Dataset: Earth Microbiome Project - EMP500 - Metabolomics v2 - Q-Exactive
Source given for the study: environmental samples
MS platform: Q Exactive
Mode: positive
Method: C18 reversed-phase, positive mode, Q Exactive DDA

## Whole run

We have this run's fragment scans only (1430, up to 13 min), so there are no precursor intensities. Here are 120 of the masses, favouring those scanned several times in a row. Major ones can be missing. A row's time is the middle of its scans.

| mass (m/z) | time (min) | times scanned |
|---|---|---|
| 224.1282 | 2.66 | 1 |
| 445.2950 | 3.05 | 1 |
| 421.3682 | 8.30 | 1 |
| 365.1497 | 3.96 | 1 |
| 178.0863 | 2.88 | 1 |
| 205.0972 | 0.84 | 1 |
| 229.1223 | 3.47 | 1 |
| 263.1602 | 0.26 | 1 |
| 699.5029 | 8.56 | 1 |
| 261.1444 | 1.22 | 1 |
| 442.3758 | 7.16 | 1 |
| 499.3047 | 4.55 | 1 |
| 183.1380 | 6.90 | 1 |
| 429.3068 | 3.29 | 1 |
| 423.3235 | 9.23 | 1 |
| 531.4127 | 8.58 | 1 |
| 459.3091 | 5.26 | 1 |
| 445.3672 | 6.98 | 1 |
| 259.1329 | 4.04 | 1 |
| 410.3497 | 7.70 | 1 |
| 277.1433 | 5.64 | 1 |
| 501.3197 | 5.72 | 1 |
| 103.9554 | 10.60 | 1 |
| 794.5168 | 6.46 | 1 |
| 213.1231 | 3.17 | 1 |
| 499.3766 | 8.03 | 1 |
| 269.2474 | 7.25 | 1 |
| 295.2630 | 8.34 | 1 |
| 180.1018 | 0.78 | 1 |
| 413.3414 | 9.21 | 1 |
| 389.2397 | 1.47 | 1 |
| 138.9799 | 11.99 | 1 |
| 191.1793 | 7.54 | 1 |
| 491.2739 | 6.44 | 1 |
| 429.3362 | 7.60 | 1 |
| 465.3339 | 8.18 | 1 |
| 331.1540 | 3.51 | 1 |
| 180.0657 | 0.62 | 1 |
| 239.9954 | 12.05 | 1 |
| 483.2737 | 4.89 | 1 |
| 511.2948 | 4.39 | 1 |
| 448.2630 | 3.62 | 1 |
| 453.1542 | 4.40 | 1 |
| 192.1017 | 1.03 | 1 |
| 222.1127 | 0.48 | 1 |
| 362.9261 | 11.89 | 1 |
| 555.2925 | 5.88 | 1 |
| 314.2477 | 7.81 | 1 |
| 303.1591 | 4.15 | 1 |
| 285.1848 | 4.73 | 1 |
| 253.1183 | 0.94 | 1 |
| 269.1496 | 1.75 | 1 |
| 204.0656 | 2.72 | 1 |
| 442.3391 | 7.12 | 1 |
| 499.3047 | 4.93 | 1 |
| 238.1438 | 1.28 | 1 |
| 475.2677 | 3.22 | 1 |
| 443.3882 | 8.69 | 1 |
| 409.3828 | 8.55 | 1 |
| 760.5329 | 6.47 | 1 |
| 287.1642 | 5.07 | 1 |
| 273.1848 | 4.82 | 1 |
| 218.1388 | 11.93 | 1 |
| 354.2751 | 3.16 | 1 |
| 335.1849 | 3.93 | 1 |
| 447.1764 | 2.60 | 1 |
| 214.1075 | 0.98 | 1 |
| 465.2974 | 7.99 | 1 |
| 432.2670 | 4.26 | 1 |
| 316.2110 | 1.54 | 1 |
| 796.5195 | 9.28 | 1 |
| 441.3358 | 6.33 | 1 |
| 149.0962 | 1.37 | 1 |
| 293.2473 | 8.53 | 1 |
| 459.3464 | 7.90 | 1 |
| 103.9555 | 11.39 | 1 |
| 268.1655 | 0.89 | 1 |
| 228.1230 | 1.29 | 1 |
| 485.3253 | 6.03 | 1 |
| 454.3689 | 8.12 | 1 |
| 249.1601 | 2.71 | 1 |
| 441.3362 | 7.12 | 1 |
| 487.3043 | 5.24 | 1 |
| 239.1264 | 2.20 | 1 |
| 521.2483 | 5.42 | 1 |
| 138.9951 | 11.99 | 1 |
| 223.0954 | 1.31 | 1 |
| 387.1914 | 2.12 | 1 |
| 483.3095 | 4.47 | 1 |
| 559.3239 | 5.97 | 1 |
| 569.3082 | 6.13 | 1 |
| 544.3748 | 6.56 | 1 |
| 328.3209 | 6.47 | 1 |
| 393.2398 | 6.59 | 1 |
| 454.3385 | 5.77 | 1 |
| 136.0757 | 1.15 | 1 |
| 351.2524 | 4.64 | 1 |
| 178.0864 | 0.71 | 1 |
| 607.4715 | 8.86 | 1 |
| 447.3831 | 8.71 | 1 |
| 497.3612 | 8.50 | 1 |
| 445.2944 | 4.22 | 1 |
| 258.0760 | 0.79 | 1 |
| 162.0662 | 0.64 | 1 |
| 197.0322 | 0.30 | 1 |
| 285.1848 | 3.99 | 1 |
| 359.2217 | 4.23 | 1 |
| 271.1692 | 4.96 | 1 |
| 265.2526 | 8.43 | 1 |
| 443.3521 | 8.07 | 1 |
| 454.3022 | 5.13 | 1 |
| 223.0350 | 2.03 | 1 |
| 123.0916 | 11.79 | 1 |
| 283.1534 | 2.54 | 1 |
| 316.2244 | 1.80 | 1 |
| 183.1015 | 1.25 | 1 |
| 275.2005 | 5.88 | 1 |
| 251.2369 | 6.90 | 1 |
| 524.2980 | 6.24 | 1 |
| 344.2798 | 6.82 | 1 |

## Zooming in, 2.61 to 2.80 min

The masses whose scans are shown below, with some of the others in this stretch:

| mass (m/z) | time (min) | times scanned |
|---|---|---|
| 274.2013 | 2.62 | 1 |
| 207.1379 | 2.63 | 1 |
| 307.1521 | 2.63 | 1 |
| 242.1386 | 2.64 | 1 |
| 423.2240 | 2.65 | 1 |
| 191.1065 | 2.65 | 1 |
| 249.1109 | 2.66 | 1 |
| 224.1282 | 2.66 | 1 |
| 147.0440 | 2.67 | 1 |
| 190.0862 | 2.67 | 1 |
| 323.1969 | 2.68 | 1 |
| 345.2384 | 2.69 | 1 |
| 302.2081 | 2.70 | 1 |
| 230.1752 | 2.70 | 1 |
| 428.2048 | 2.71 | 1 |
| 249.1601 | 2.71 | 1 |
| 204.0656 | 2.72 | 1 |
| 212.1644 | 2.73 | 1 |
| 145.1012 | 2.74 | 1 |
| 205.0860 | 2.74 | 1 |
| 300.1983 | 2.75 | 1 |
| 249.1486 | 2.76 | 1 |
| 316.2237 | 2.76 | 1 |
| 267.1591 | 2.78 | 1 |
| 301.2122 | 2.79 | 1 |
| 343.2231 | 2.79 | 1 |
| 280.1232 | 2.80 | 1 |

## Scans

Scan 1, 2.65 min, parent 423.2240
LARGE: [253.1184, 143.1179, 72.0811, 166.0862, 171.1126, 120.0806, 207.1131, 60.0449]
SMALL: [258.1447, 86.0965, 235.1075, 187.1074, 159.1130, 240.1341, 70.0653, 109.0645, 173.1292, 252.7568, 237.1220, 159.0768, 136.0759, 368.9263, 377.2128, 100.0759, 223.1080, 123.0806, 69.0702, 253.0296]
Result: C20H31N4O6+; most likely C20H30N4O6 as [M+H]+. No structure assigned. Confidence 0.96.
Possible structures for C20H30N4O6 [M+H]+ (probability): CC(C)CC(NC(=O)CN)C(=O)NC(CO)C(=O)NC(Cc1ccccc1)C(=O)O (in silico) (0.12); CCC(C)C(NC(=O)CN)C(=O)NC(CO)C(=O)NC(Cc1ccccc1)C(=O)O (in silico) (0.06); something else (0.82)
Peak assignments: 60.0449 = C2H6NO+; 70.0653 = C4H8N+; 72.0811 = C4H10N+; 86.0965 = C5H12N+; 109.0645 = C7H9O+; 120.0806 = C8H10N+; 136.0759 = C8H10NO+; 143.1179 = C7H15N2O+; 159.0768 = C6H11N2O3+; 166.0862 = C9H12NO2+; 171.1126 = C8H15N2O2+; 187.1074 = C8H15N2O3+; 207.1131 = C11H15N2O2+; 235.1075 = C12H15N2O3+; 240.1341 = C11H18N3O3+; 253.1184 = C12H17N2O4+; 258.1447 = C11H20N3O4+

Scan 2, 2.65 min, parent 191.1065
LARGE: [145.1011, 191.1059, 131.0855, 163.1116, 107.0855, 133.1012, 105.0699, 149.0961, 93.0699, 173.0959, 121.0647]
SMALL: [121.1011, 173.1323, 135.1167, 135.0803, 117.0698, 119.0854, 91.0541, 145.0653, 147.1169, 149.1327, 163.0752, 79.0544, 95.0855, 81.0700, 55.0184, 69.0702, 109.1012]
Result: Composition C12H15O2+; not identified further. Confidence 1.00.
Peak assignments: 55.0184 = C3H3O+; 69.0702 = C5H9+; 79.0544 = C6H7+; 81.0700 = C6H9+; 91.0541 = C7H7+; 93.0699 = C7H9+; 95.0855 = C7H11+; 105.0699 = C8H9+; 107.0855 = C8H11+; 109.1012 = C8H13+; 117.0698 = C9H9+; 119.0854 = C9H11+; 121.0647 = C8H9O+; 131.0855 = C10H11+; 135.0803 = C9H11O+; 145.0653 = C10H9O+; 149.0961 = C10H13O+; 163.0752 = C10H11O2+; 163.1116 = C11H15O+; 173.0959 = C12H13O+; 191.1059 = C12H15O2+ precursor

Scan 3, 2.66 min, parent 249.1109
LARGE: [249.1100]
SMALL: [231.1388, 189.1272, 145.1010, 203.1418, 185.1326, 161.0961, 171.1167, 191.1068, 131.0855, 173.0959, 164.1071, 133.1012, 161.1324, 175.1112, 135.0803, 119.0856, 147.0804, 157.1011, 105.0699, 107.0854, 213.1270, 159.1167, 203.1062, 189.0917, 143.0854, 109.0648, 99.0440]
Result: Losses from the precursor: CH2O2 to 203.1062, C2H2O3 to 175.1112. Low-mass fragments fit 171.1167 C13H15+, 157.1011 C12H13+, 143.0854 C11H11+, 135.0803 C9H11O+, 131.0855 C10H11+, 119.0856 C9H11+, 109.0648 C7H9O+, 107.0854 C8H11+, 105.0699 C8H9+, 99.0440 C5H7O2+.

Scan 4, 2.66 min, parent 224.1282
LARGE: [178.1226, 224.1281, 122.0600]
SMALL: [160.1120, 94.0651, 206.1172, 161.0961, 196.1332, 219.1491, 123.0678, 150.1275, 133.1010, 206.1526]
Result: Composition C12H18NO3+; not identified further. Confidence 1.00.
Peak assignments: 94.0651 = C6H8N+; 122.0600 = C7H8NO+; 160.1120 = C11H14N+; 178.1226 = C11H16NO+; 206.1172 = C12H16NO2+; 224.1281 = C12H18NO3+ precursor

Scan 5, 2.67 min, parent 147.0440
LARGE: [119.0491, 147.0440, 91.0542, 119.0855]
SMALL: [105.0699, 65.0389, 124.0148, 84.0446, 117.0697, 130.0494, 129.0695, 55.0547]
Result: Composition C9H7O2+; not identified further. Confidence 1.00.
Peak assignments: 91.0542 = C7H7+; 119.0491 = C8H7O+; 147.0440 = C9H7O2+ precursor

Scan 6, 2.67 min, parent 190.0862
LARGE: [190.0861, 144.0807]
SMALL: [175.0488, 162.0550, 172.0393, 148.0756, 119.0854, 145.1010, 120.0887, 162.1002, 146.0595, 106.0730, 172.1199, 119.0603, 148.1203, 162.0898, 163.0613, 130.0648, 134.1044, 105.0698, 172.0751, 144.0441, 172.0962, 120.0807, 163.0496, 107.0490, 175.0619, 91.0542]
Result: C11H12NO2+; most likely C11H11NO2 as [M+H]+. No structure assigned. Confidence 0.82.
Peak assignments: 119.0854 = C9H11+; 144.0807 = C10H10N+; 146.0595 = C9H8NO+; 148.0756 = C9H10NO+; 162.0550 = C9H8NO2+; 190.0861 = C11H12NO2+ precursor

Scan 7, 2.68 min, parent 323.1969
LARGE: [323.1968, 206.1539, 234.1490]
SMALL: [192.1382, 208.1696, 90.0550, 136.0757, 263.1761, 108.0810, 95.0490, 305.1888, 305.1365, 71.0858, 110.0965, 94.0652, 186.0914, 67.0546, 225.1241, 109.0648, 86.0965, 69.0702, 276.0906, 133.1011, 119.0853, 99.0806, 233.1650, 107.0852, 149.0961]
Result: Losses from the precursor: C2H4O2 to 263.1761. Formula candidates: C17H27N2O4+, score 0.88. If right, neutral C17H26N2O4, [M+H]+. Under C17H27N2O4+: assigned product ions: 263.1761 C15H23N2O2+, 234.1490 C14H20NO2+, 233.1650 C14H21N2O+, 225.1241 C11H17N2O3+, 208.1696 C13H22NO+, 206.1539 C13H20NO+, 192.1382 C12H18NO+, 149.0961 C10H13O+, 136.0757 C8H10NO+, 119.0853 C9H11+, 110.0965 C7H12N+, 109.0648 C7H9O+, 108.0810 C7H10N+, 107.0852 C8H11+, 99.0806 C6H11O+, 95.0490 C6H7O+, 94.0652 C6H8N+, 90.0550 C3H8NO2+, 86.0965 C5H12N+, 71.0858 C5H11+, 69.0702 C5H9+, 67.0546 C5H7+.

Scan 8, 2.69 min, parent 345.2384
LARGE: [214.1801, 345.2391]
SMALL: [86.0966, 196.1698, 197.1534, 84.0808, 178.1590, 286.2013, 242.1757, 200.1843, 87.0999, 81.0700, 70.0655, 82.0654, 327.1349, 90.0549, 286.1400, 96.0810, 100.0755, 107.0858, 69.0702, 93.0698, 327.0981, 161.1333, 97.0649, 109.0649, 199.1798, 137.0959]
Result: Ion formula probably C17H33N2O5+. Confidence 0.71.
Possible structures (probability): beta-aminoarteether, CC1CCC2C(C)C(OCCN)OC3OC4(C)CCC1C32OO4 as [M+NH4]+ (0.07); CNC(=O)CCC(=O)OCCCCCN1CC(C)OC(COC)C1 as [M+H]+ (0.03); something else (0.90)
Peak assignments: 70.0655 = C4H8N+; 81.0700 = C6H9+; 82.0654 = C5H8N+; 84.0808 = C5H10N+; 86.0966 = C5H12N+; 178.1590 = C12H20N+; 196.1698 = C12H22NO+; 197.1534 = C12H21O2+; 214.1801 = C12H24NO2+; 242.1757 = C13H24NO3+; 286.2013 = C15H28NO4+; 345.2391 = C17H33N2O5+ precursor

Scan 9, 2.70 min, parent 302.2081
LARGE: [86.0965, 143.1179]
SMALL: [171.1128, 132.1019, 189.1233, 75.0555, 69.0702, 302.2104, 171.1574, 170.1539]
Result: C14H28N3O4+; most likely C14H27N3O4 as [M+H]+. No structure assigned. Confidence 0.99.
Possible structures for C14H27N3O4 [M+H]+ (probability): Gly-Ile-Ile, CCC(C)C(NC(=O)C(NC(=O)CN)C(C)CC)C(=O)O (0.17); Gly-Leu-Ile, CCC(C)C(NC(=O)C(CC(C)C)NC(=O)CN)C(=O)O (0.05); Gly-Ile-Leu, CCC(C)C(NC(=O)CN)C(=O)NC(CC(C)C)C(=O)O (0.04); something else (0.74)
Peak assignments: 75.0555 = C2H7N2O+; 86.0965 = C5H12N+; 132.1019 = C6H14NO2+; 143.1179 = C7H15N2O+; 171.1128 = C8H15N2O2+; 189.1233 = C8H17N2O3+; 302.2104 = C14H28N3O4+ precursor

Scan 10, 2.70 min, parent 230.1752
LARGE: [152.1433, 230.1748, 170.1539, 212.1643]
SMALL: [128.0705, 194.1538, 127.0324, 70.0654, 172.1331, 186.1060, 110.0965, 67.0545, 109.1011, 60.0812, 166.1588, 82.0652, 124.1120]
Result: C12H24NO3+; most likely C12H23NO3 as [M+H]+. No structure assigned. Confidence 0.92.
Peak assignments: 70.0654 = C4H8N+; 128.0705 = C6H10NO2+; 152.1433 = C10H18N+; 170.1539 = C10H20NO+; 194.1538 = C12H20NO+; 212.1643 = C12H22NO2+; 230.1748 = C12H24NO3+ precursor

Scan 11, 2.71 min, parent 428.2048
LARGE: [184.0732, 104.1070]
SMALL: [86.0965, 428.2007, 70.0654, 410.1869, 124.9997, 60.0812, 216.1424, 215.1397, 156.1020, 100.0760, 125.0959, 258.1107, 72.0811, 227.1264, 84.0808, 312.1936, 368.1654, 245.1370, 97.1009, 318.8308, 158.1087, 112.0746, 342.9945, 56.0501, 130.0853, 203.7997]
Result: Likely the lipid LPC 9:1;O2 (C17H34NO9P, [M+H]+). Confidence 0.77.
Peak assignments: 70.0654 = C4H8N+; 86.0965 = C5H12N+; 104.1070 = C5H14NO+; 124.9997 = C2H6O4P+; 184.0732 = C5H15NO4P+; 428.2007 = C17H35NO9P+ precursor

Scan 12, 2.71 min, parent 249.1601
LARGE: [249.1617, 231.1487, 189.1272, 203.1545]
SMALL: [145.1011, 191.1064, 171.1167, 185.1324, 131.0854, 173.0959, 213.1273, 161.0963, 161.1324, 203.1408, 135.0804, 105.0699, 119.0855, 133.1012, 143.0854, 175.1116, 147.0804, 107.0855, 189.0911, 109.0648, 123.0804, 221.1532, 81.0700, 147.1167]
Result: Losses from the precursor: H2O to 231.1487, CH2O2 to 203.1545. Formula candidates: C14H21N2O2+, score 0.89. If right, neutral C14H20N2O2, [M+H]+. Under C14H21N2O2+: peaks explained: 231.1487 C14H19N2O+, 203.1545 C13H19N2+, 191.1064 C12H15O2+, 189.1272 C13H17O+, 189.0911 C12H13O2+, 175.1116 C12H15O+, 173.0959 C12H13O+, 171.1167 C13H15+, 161.0963 C11H13O+, 147.0804 C10H11O+, 143.0854 C11H11+, 135.0804 C9H11O+, 131.0854 C10H11+, 123.0804 C8H11O+, 119.0855 C9H11+, 109.0648 C7H9O+, 107.0855 C8H11+, 105.0699 C8H9+, 81.0700 C6H9+.

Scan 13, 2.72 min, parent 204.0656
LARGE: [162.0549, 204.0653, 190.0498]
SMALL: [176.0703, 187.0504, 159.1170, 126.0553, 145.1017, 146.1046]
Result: C11H10NO3+; most likely C11H9NO3 as [M+H]+. No structure assigned. Confidence 0.96.
Peak assignments: 162.0549 = C9H8NO2+; 176.0703 = C10H10NO2+; 190.0498 = C10H8NO3+; 204.0653 = C11H10NO3+ precursor

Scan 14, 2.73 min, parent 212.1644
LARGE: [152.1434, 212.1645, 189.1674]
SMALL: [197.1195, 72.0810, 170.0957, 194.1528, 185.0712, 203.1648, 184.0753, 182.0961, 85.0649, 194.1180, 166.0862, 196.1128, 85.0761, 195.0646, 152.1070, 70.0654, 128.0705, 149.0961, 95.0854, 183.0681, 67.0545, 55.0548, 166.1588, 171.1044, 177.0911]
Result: Comes out with scan 10, and together they fit one molecule, C12H23NO3, as [M+H]+ there and [M+H-H2O]+ here. So this ion is probably C12H22NO2+.
Peak assignments: 67.0545 = C5H7+; 70.0654 = C4H8N+; 72.0810 = C4H10N+; 85.0649 = C5H9O+; 95.0854 = C7H11+; 128.0705 = C6H10NO2+; 149.0961 = C10H13O+; 152.1070 = C9H14NO+; 152.1434 = C10H18N+; 212.1645 = C12H22NO2+ precursor

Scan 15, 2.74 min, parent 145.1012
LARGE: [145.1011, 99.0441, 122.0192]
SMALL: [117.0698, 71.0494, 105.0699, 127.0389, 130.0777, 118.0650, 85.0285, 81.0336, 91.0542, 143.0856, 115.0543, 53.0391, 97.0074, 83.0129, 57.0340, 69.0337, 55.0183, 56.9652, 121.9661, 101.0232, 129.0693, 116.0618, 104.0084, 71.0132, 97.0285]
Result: Ion formula probably C11H13+.

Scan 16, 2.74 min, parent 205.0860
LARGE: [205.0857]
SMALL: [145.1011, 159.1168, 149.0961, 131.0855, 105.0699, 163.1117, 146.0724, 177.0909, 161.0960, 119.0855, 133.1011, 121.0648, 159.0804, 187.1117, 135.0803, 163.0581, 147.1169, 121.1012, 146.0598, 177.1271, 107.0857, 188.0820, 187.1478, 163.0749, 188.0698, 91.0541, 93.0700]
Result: Composition C12H13O3+; not identified further. Confidence 0.99.
Peak assignments: 91.0541 = C7H7+; 93.0700 = C7H9+; 105.0699 = C8H9+; 107.0857 = C8H11+; 119.0855 = C9H11+; 121.0648 = C8H9O+; 131.0855 = C10H11+; 135.0803 = C9H11O+; 146.0724 = C10H10O+•; 149.0961 = C10H13O+; 159.0804 = C11H11O+; 161.0960 = C11H13O+; 163.0749 = C10H11O2+; 177.0909 = C11H13O2+; 205.0857 = C12H13O3+ precursor

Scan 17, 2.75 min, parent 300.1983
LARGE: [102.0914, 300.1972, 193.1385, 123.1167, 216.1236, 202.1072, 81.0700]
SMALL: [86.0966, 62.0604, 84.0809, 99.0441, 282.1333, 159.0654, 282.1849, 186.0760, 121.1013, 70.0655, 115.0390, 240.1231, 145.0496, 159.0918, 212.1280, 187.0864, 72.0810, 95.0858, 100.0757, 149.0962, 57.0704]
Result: Low-mass fragments fit 102.0914 C5H12NO+, 100.0757 C5H10NO+, 99.0441 C5H7O2+, 95.0858 C7H11+, 86.0966 C5H12N+, 84.0809 C5H10N+, 81.0700 C6H9+, 72.0810 C4H10N+, 70.0655 C4H8N+, 62.0604 C2H8NO+, 57.0704 C4H9+. Commonly read as 86.0966 (leucine or isoleucine immonium), 84.0809 (lysine or pipecolate immonium), though other structures fit.

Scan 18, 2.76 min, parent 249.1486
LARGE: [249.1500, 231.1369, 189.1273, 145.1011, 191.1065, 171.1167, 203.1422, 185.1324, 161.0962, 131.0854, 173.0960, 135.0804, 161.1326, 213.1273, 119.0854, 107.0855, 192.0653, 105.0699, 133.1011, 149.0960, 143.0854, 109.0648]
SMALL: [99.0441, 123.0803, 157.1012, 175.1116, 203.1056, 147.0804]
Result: Losses from the precursor: 2 H2O to 213.1273, CH2O2 to 203.1422, C2H4O2 to 189.1273, CH2O2 + H2O to 185.1324. Low-mass fragments fit 171.1167 C13H15+, 157.1012 C12H13+, 149.0960 C10H13O+, 143.0854 C11H11+, 135.0804 C9H11O+, 131.0854 C10H11+, 123.0803 C8H11O+, 119.0854 C9H11+, 109.0648 C7H9O+, 107.0855 C8H11+, 105.0699 C8H9+, 99.0441 C5H7O2+.

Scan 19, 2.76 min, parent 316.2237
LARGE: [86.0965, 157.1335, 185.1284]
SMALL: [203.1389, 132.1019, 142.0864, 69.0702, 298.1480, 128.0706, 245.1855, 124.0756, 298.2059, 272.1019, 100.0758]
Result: C15H30N3O4+; most likely C15H29N3O4 as [M+H]+. No structure assigned. Confidence 1.00.
Possible structures for C15H29N3O4 [M+H]+ (probability): Leu-Ala-Leu, CC(C)CC(N)C(=O)NC(C)C(=O)NC(CC(C)C)C(=O)O (0.13); something else (0.87)
Peak assignments: 86.0965 = C5H12N+; 132.1019 = C6H14NO2+; 157.1335 = C8H17N2O+; 185.1284 = C9H17N2O2+; 203.1389 = C9H19N2O3+

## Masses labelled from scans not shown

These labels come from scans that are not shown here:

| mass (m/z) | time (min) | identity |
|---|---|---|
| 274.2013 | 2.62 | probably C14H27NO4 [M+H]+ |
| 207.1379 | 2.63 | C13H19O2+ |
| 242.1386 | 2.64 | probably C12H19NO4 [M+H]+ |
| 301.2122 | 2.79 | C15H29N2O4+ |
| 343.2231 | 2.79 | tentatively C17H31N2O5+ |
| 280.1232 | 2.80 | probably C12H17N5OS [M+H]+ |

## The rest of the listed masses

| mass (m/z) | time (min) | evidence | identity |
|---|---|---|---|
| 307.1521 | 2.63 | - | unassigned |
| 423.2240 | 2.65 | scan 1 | probably C20H30N4O6 [M+H]+ |
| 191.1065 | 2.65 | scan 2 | C12H15O2+ |
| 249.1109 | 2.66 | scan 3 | unassigned |
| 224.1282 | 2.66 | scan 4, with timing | probably [M+H-H2O]+ of the molecule that gives 242.1386 (C12H19NO4) |
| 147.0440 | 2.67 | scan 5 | C9H7O2+ |
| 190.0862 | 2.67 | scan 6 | probably C11H11NO2 [M+H]+ |
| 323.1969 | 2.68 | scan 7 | unassigned |
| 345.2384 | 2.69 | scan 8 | tentatively C17H33N2O5+ |
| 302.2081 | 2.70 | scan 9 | probably C14H27N3O4 [M+H]+ |
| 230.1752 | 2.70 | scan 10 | probably C12H23NO3 [M+H]+ |
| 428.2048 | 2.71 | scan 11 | likely LPC 9:1;O2, C17H34NO9P [M+H]+ |
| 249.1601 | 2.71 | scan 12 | unassigned |
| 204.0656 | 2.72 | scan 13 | probably C11H9NO3 [M+H]+ |
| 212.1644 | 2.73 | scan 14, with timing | probably [M+H-H2O]+ of the molecule that gives 230.1752 (C12H23NO3) |
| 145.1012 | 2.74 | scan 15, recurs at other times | tentatively C11H13+ (perhaps background, or a peak's tail) |
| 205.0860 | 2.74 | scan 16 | C12H13O3+ |
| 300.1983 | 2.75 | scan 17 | unassigned |
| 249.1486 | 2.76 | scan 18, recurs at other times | unassigned (perhaps background, or a peak's tail) |
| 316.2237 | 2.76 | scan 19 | probably C15H29N3O4 [M+H]+ |
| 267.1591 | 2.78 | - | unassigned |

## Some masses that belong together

- At 2.64 min, 2 masses probably come from one molecule, C12H19NO4: 242.1386 [M+H]+ and 224.1282 [M+H-H2O]+.
- At 2.70 min, 2 masses probably come from one molecule, C12H23NO3: 230.1752 [M+H]+ and 212.1644 [M+H-H2O]+.